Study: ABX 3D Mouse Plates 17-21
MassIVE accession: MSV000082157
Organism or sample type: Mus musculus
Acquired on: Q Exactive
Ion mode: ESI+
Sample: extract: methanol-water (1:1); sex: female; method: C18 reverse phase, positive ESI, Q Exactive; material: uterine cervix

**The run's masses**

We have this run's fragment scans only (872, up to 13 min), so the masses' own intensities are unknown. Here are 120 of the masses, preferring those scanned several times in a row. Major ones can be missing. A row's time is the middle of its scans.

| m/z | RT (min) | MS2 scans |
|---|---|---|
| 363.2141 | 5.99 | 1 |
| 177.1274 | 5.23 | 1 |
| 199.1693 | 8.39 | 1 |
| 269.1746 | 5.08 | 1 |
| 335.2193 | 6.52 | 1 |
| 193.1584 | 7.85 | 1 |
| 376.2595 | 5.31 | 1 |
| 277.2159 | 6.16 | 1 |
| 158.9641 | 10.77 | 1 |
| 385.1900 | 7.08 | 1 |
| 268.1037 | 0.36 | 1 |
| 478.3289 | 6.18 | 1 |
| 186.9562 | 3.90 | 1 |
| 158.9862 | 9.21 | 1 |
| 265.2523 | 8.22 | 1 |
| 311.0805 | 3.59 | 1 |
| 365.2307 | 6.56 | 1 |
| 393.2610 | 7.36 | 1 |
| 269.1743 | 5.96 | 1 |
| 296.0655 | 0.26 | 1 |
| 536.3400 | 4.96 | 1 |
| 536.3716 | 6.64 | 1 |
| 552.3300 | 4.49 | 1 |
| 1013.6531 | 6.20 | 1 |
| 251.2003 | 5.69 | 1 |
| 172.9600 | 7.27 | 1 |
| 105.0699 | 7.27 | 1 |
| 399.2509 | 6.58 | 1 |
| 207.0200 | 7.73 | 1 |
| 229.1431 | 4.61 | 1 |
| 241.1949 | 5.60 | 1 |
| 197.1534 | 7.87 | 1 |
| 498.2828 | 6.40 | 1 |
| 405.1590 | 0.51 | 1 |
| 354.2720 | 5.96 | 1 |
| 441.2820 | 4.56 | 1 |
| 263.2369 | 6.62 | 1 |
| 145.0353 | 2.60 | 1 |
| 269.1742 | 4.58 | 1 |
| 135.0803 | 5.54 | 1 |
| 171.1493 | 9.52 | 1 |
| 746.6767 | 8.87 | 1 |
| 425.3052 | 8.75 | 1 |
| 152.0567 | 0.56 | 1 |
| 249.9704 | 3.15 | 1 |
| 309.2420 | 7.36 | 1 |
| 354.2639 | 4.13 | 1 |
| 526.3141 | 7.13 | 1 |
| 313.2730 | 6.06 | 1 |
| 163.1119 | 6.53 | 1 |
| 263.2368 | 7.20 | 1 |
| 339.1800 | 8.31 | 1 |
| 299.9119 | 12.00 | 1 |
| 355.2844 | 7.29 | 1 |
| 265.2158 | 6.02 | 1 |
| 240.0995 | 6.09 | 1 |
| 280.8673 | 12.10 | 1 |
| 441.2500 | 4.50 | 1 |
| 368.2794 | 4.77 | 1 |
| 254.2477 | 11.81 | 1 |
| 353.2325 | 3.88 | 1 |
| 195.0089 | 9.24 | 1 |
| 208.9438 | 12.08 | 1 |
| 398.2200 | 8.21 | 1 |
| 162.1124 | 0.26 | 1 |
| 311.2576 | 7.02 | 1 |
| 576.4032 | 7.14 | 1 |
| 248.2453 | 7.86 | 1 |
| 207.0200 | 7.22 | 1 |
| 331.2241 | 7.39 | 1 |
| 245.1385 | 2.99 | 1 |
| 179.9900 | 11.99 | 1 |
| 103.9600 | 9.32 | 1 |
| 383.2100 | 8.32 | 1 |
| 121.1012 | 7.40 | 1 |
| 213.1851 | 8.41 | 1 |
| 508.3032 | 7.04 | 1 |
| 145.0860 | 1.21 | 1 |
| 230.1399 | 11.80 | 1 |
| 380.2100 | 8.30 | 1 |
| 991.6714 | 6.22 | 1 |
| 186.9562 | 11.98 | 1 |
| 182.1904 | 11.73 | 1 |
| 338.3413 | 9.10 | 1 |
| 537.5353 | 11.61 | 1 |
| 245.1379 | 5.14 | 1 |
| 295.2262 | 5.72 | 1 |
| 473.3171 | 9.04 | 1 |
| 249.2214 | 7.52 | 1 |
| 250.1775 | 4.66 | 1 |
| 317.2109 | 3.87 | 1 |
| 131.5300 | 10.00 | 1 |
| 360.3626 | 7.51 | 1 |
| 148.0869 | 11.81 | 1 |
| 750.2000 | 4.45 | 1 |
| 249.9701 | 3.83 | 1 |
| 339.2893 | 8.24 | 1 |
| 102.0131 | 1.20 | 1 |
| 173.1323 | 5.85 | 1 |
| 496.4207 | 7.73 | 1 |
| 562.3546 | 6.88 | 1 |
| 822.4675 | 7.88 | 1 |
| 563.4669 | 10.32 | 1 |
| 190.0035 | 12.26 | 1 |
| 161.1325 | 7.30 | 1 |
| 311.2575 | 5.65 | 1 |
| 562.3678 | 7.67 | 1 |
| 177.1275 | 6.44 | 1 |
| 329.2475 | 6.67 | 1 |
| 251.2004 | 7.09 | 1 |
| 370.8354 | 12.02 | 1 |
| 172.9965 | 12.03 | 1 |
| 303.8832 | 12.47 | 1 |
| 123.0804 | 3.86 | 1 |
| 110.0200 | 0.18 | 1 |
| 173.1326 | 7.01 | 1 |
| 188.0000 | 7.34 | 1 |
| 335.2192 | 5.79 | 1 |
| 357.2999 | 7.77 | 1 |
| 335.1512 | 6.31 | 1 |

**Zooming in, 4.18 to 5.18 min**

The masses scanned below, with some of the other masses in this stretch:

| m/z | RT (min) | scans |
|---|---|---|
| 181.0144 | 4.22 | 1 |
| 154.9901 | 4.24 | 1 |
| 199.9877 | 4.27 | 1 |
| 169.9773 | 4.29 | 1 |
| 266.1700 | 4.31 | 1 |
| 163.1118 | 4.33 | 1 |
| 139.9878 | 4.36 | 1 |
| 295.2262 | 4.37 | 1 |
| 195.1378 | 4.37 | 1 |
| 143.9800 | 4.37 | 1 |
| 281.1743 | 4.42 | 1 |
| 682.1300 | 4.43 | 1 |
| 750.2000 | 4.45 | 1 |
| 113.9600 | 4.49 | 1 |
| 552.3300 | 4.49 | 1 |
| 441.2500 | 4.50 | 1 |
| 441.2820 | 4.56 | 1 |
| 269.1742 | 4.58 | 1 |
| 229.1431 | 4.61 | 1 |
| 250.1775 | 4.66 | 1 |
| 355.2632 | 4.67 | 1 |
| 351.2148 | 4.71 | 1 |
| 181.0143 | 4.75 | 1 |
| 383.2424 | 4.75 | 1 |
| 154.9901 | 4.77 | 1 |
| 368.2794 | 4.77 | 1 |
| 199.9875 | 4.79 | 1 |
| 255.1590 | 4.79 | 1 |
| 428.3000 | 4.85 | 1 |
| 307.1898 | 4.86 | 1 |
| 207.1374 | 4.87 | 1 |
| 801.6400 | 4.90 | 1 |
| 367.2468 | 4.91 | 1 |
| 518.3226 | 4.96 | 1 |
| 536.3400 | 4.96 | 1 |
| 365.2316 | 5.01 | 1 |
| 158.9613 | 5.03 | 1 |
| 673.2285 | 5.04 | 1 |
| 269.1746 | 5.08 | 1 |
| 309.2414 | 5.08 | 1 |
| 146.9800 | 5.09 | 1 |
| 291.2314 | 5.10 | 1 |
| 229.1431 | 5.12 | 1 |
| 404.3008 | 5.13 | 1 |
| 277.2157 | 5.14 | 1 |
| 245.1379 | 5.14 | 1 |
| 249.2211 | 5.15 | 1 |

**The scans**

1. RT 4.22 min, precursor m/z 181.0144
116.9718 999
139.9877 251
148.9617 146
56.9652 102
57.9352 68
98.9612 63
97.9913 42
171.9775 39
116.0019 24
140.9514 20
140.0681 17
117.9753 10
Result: Reads as inorganic or metal-containing ion.

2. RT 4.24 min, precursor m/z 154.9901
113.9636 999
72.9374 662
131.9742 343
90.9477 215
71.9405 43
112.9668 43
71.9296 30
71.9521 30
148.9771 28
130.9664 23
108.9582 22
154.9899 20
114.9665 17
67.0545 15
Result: Reads as inorganic or metal-containing ion.

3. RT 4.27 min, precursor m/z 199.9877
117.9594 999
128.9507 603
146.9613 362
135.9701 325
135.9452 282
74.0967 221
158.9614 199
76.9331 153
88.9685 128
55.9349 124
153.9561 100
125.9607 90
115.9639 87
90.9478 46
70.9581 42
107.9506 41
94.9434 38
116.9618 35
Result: Reads as inorganic or metal-containing ion.

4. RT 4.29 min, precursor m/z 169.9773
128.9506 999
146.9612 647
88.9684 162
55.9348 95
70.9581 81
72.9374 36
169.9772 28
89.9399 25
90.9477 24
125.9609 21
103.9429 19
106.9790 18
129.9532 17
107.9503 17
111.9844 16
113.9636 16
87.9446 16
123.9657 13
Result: Reads as inorganic or metal-containing ion.

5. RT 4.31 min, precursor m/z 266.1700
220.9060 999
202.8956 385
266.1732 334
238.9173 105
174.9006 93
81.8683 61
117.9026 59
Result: Reads as inorganic or metal-containing ion.

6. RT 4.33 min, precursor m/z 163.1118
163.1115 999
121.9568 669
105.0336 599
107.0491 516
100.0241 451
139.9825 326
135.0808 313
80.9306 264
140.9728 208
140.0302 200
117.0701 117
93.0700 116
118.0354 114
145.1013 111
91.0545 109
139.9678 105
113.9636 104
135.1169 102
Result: Ion formula C11H15O+; adduct and structure open.

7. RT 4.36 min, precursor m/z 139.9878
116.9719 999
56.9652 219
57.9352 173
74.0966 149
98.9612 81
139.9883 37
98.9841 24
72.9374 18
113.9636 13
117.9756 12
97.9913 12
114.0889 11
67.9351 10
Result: Reads as inorganic or metal-containing ion.

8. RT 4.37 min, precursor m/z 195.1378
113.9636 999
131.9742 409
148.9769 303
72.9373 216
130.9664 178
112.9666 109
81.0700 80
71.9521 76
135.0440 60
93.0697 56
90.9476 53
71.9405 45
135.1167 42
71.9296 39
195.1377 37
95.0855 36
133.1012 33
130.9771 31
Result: Ion C12H19O2+, likely [M+H]+ of C12H18O2; structure open. Much of the strong signal is not assigned to this ion.

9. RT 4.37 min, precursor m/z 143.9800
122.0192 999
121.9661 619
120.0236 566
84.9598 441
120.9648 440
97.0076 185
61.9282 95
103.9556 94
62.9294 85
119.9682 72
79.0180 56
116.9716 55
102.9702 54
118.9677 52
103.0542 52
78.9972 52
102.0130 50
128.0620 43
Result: Reads as inorganic or metal-containing ion.

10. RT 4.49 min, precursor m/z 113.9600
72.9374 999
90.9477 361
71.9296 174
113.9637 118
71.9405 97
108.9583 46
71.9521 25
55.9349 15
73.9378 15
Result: Reads as inorganic or metal-containing ion.

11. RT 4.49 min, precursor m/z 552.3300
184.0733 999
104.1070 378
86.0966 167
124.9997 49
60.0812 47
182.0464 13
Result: A weak lead: LPC 18:2;O2, C26H50NO9P, [M+H]+.
Assigned peaks: m/z 60.0812 C3H10N+ | m/z 86.0966 C5H12N+ | m/z 104.1070 C5H14NO+ | m/z 124.9997 C2H6O4P+ | m/z 184.0733 C5H15NO4P+

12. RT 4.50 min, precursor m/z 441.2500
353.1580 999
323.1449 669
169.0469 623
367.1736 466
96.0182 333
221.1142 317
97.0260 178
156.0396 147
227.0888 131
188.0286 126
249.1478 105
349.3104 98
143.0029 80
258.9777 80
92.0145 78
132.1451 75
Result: Tentative composition C24H33N4O4+. A better scan would help confirm this.

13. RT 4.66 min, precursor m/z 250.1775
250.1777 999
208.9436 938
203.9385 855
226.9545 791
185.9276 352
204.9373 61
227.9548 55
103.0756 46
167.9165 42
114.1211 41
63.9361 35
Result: Reads as inorganic or metal-containing ion.

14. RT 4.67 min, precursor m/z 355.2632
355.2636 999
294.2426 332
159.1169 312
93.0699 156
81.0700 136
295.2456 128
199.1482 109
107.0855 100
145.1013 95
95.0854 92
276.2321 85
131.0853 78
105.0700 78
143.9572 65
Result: Tentative composition C24H35O2+.
Assigned peaks: m/z 81.0700 C6H9+ | m/z 93.0699 C7H9+ | m/z 95.0854 C7H11+ | m/z 105.0700 C8H9+ | m/z 107.0855 C8H11+ | m/z 131.0853 C10H11+ | m/z 145.1013 C11H13+ | m/z 159.1169 C12H15+ | m/z 199.1482 C15H19+ | m/z 355.2636 precursor
Structure candidates, most likely first: 0.09 Apocholic acid, CC(CCC(=O)O)C1CCC2=C3CCC4CC(O)CCC4(C)C3CC(O)C21C as [M+H-2H2O]+ | 0.05 CC12CCCC1C1C(=O)C=C3CC(O)C(C4=CCCC4)CC3(C)C1CC2 as [M+H]+ | 0.86 something else

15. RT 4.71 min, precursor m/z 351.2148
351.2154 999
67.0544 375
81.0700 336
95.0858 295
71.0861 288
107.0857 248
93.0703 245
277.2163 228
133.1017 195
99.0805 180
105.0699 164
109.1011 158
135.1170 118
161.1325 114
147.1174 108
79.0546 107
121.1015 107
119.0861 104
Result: Tentative composition C18H32NaO5+.
Assigned peaks: m/z 67.0544 C5H7+ | m/z 71.0861 C5H11+ | m/z 79.0546 C6H7+ | m/z 81.0700 C6H9+ | m/z 93.0703 C7H9+ | m/z 95.0858 C7H11+ | m/z 99.0805 C6H11O+ | m/z 105.0699 C8H9+ | m/z 107.0857 C8H11+ | m/z 109.1011 C8H13+ | m/z 119.0861 C9H11+ | m/z 121.1015 C9H13+ | m/z 133.1017 C10H13+ | m/z 135.1170 C10H15+ | m/z 147.1174 C11H15+ | m/z 161.1325 C12H17+ | m/z 277.2163 C18H29O2+ | m/z 351.2154 precursor

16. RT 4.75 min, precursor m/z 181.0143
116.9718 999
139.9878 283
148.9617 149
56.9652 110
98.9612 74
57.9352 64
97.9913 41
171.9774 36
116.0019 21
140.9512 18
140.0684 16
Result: Reads as inorganic or metal-containing ion.

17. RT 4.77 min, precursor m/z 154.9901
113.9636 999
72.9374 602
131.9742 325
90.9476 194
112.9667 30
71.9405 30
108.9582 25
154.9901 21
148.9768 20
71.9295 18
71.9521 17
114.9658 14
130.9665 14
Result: Reads as inorganic or metal-containing ion.

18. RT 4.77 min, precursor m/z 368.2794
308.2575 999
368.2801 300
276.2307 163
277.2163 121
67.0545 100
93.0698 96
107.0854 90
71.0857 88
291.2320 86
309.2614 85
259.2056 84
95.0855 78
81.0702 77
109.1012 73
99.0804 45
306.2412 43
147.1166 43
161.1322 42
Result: Ion formula C21H38NO4+; adduct and structure open.
Assigned peaks: m/z 67.0545 C5H7+ | m/z 71.0857 C5H11+ | m/z 81.0702 C6H9+ | m/z 93.0698 C7H9+ | m/z 95.0855 C7H11+ | m/z 99.0804 C6H11O+ | m/z 107.0854 C8H11+ | m/z 109.1012 C8H13+ | m/z 147.1166 C11H15+ | m/z 161.1322 C12H17+ | m/z 259.2056 C18H27O+ | m/z 277.2163 C18H29O2+ (C3H9NO2 lost) | m/z 291.2320 C19H31O2+ (C2H7NO2 lost) | m/z 308.2575 C19H34NO2+ (C2H4O2 lost) | m/z 368.2801 precursor

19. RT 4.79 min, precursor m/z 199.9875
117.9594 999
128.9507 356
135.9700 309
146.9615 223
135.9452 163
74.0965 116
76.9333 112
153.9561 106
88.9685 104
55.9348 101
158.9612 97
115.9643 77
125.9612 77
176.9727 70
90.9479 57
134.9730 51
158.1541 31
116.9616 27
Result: Reads as inorganic or metal-containing ion.

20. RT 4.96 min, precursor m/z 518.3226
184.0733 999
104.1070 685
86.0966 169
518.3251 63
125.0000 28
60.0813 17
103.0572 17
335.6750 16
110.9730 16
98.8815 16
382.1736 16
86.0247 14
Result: lysophosphatidylcholine; LPC 18:3; C26H48NO7P; [M+H]+.
Assigned peaks: m/z 86.0966 C5H12N+ | m/z 104.1070 C5H14NO+ | m/z 184.0733 C5H15NO4P+ | m/z 518.3251 precursor

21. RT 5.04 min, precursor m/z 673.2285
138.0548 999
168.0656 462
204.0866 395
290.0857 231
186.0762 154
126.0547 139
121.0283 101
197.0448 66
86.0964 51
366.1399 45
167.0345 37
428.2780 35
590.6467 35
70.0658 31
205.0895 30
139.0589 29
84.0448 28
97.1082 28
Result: Ion formula C25H41N2O19+; adduct and structure open. Likely class: Organooxygen compounds.
Assigned peaks: m/z 86.0964 C5H12N+ | m/z 121.0283 C7H5O2+ | m/z 126.0547 C6H8NO2+ | m/z 138.0548 C7H8NO2+ | m/z 168.0656 C8H10NO3+ | m/z 186.0762 C8H12NO4+ | m/z 197.0448 C9H9O5+ | m/z 204.0866 C8H14NO5+ | m/z 366.1399 C14H24NO10+
Structure candidates for C25H42N2O20 [M+H-H2O]+, most likely first: 0.09 beta-Neup5Gc-(2->6)-Galp-(1->4)-GlcpNAc, CC(=O)NC1C(O)OC(CO)C(OC2OC(COC3(C(=O)O)CC(O)C(NC(=O)CO)C(C(O)C(O)CO)O3)C(O)C(O)C2O)C1O | 0.04 alpha-Neup5Gc-(2->3)-Galp-(1->4)-GlcNAcp, CC(=O)NC1C(O)OC(CO)C(OC2OC(CO)C(O)C(OC3(C(=O)O)CC(O)C(NC(=O)CO)C(C(O)C(O)CO)O3)C2O)C1O | 0.87 something else

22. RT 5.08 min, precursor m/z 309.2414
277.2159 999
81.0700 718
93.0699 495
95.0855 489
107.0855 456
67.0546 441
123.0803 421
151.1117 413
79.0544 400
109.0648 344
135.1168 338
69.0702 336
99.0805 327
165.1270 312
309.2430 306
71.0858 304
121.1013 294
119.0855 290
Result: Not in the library, but it fragments like FA 18:3;O offset by +14.0157 = +CH2. (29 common, 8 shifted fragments) So [M+H]+ of C19H32O3. Probably one more CH2 (methylated form or homolog); the site is not known. The formula is firmer than the structure.
Assigned peaks: m/z 67.0546 C5H7+ | m/z 69.0702 C5H9+ | m/z 71.0858 C5H11+ | m/z 79.0544 C6H7+ | m/z 81.0700 C6H9+ | m/z 93.0699 C7H9+ | m/z 95.0855 C7H11+ | m/z 99.0805 C6H11O+ | m/z 107.0855 C8H11+ | m/z 109.0648 C7H9O+ | m/z 119.0855 C9H11+ | m/z 121.1013 C9H13+ | m/z 123.0803 C8H11O+ | m/z 135.1168 C10H15+ | m/z 151.1117 C10H15O+ | m/z 165.1270 C11H17O+ | m/z 277.2159 C18H29O2+ (CH4O lost) | m/z 309.2430 precursor

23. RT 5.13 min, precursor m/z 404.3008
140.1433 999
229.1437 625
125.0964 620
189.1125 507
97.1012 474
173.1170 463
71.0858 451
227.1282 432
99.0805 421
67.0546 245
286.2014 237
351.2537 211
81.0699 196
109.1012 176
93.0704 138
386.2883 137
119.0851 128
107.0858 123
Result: Tentative composition C21H42NO6+.
Assigned peaks: m/z 67.0546 C5H7+ | m/z 71.0858 C5H11+ | m/z 81.0699 C6H9+ | m/z 93.0704 C7H9+ | m/z 97.1012 C7H13+ | m/z 99.0805 C6H11O+ | m/z 107.0858 C8H11+ | m/z 109.1012 C8H13+ | m/z 119.0851 C9H11+ | m/z 125.0964 C8H13O+ | m/z 173.1170 C9H17O3+ | m/z 189.1125 C9H17O4+ | m/z 229.1437 C12H21O4+ | m/z 286.2014 C15H28NO4+ | m/z 351.2537 C21H35O4+ (2 H2O + NH3 lost)

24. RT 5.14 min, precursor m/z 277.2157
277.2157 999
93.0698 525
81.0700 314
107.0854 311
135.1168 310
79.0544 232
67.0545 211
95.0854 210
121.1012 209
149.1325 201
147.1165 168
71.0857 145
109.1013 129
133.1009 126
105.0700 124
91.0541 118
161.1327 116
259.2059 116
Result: Ion formula C18H29O2+; adduct and structure open.
Assigned peaks: m/z 67.0545 C5H7+ | m/z 71.0857 C5H11+ | m/z 79.0544 C6H7+ | m/z 81.0700 C6H9+ | m/z 91.0541 C7H7+ | m/z 93.0698 C7H9+ | m/z 95.0854 C7H11+ | m/z 105.0700 C8H9+ | m/z 107.0854 C8H11+ | m/z 109.1013 C8H13+ | m/z 121.1012 C9H13+ | m/z 133.1009 C10H13+ | m/z 135.1168 C10H15+ | m/z 147.1165 C11H15+ | m/z 149.1325 C11H17+ | m/z 161.1327 C12H17+ | m/z 259.2059 C18H27O+ (H2O lost) | m/z 277.2157 precursor

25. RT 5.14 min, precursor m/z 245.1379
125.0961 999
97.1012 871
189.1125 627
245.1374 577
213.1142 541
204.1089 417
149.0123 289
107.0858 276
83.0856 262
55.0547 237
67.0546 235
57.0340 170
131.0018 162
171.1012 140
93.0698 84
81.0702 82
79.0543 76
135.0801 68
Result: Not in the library, but it fragments like Diethyl 2-methyl-3-oxosuccinate (CCOC(=O)C(=O)C(C)C(=O)OCC) offset by +42.0470 = +C3H6. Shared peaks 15, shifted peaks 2. That gives C12H20O5 ([M+H]+). The formula is firmer than the structure.
Assigned peaks: m/z 55.0547 C4H7+ | m/z 57.0340 C3H5O+ | m/z 67.0546 C5H7+ | m/z 79.0543 C6H7+ | m/z 81.0702 C6H9+ | m/z 83.0856 C6H11+ | m/z 93.0698 C7H9+ | m/z 97.1012 C7H13+ | m/z 107.0858 C8H11+ | m/z 125.0961 C8H13O+ | m/z 135.0801 C9H11O+ | m/z 171.1012 C9H15O3+ (C3H6O2 lost) | m/z 189.1125 C9H17O4+ (C3H4O lost) | m/z 245.1374 precursor

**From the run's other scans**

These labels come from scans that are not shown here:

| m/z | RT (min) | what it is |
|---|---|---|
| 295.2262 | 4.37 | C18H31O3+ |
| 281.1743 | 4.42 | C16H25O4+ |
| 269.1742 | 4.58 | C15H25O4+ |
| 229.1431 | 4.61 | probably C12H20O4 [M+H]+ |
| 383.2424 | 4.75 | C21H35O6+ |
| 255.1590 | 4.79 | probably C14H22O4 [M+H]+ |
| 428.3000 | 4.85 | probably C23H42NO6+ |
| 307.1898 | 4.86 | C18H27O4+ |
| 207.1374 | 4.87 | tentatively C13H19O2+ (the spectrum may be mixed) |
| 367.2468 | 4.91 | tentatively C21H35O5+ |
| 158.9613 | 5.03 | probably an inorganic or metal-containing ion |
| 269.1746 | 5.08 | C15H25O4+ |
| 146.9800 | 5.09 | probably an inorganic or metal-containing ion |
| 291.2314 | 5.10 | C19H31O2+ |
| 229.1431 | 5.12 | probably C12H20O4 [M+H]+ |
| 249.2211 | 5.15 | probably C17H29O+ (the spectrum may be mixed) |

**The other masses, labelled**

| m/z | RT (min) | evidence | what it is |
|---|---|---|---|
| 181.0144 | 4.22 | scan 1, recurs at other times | probably an inorganic or metal-containing ion (perhaps background, or a peak's tail) |
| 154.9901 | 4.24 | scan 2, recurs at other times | probably an inorganic or metal-containing ion (perhaps background, or a peak's tail) |
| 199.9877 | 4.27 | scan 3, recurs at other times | probably an inorganic or metal-containing ion (perhaps background, or a peak's tail) |
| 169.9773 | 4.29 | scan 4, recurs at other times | probably an inorganic or metal-containing ion (perhaps background, or a peak's tail) |
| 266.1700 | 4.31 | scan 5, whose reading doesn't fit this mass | unassigned |
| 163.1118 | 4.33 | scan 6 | probably C11H15O+ |
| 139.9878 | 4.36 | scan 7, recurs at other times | probably an inorganic or metal-containing ion (perhaps background, or a peak's tail) |
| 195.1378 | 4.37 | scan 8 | probably C12H18O2 [M+H]+ (the spectrum may be mixed) |
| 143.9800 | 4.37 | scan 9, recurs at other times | probably an inorganic or metal-containing ion (perhaps background, or a peak's tail) |
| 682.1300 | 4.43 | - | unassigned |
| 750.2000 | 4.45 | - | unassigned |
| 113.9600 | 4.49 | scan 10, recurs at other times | probably an inorganic or metal-containing ion (perhaps background, or a peak's tail) |
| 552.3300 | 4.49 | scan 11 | tentatively LPC 18:2;O2, C26H50NO9P [M+H]+ |
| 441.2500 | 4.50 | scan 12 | tentatively C24H33N4O4+ |
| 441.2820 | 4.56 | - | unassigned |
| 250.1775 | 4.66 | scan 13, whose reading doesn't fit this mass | unassigned |
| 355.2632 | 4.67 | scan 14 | tentatively C24H35O2+ |
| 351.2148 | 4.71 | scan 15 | tentatively C18H32NaO5+ |
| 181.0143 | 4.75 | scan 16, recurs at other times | probably an inorganic or metal-containing ion (perhaps background, or a peak's tail) |
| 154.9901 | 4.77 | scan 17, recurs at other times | probably an inorganic or metal-containing ion (perhaps background, or a peak's tail) |
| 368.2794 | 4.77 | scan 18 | C21H38NO4+ |
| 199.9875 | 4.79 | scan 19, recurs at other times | probably an inorganic or metal-containing ion (perhaps background, or a peak's tail) |
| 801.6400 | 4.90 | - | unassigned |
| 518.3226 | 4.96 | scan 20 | LPC 18:3, C26H48NO7P [M+H]+ |
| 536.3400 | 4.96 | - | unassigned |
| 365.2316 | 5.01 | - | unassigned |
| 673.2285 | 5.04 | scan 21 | C25H41N2O19+ |
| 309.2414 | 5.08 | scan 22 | probably C19H32O3 [M+H]+ |
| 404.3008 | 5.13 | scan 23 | tentatively C21H42NO6+ |
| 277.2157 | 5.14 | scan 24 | C18H29O2+ |
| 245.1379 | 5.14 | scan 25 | probably C12H20O5 [M+H]+ |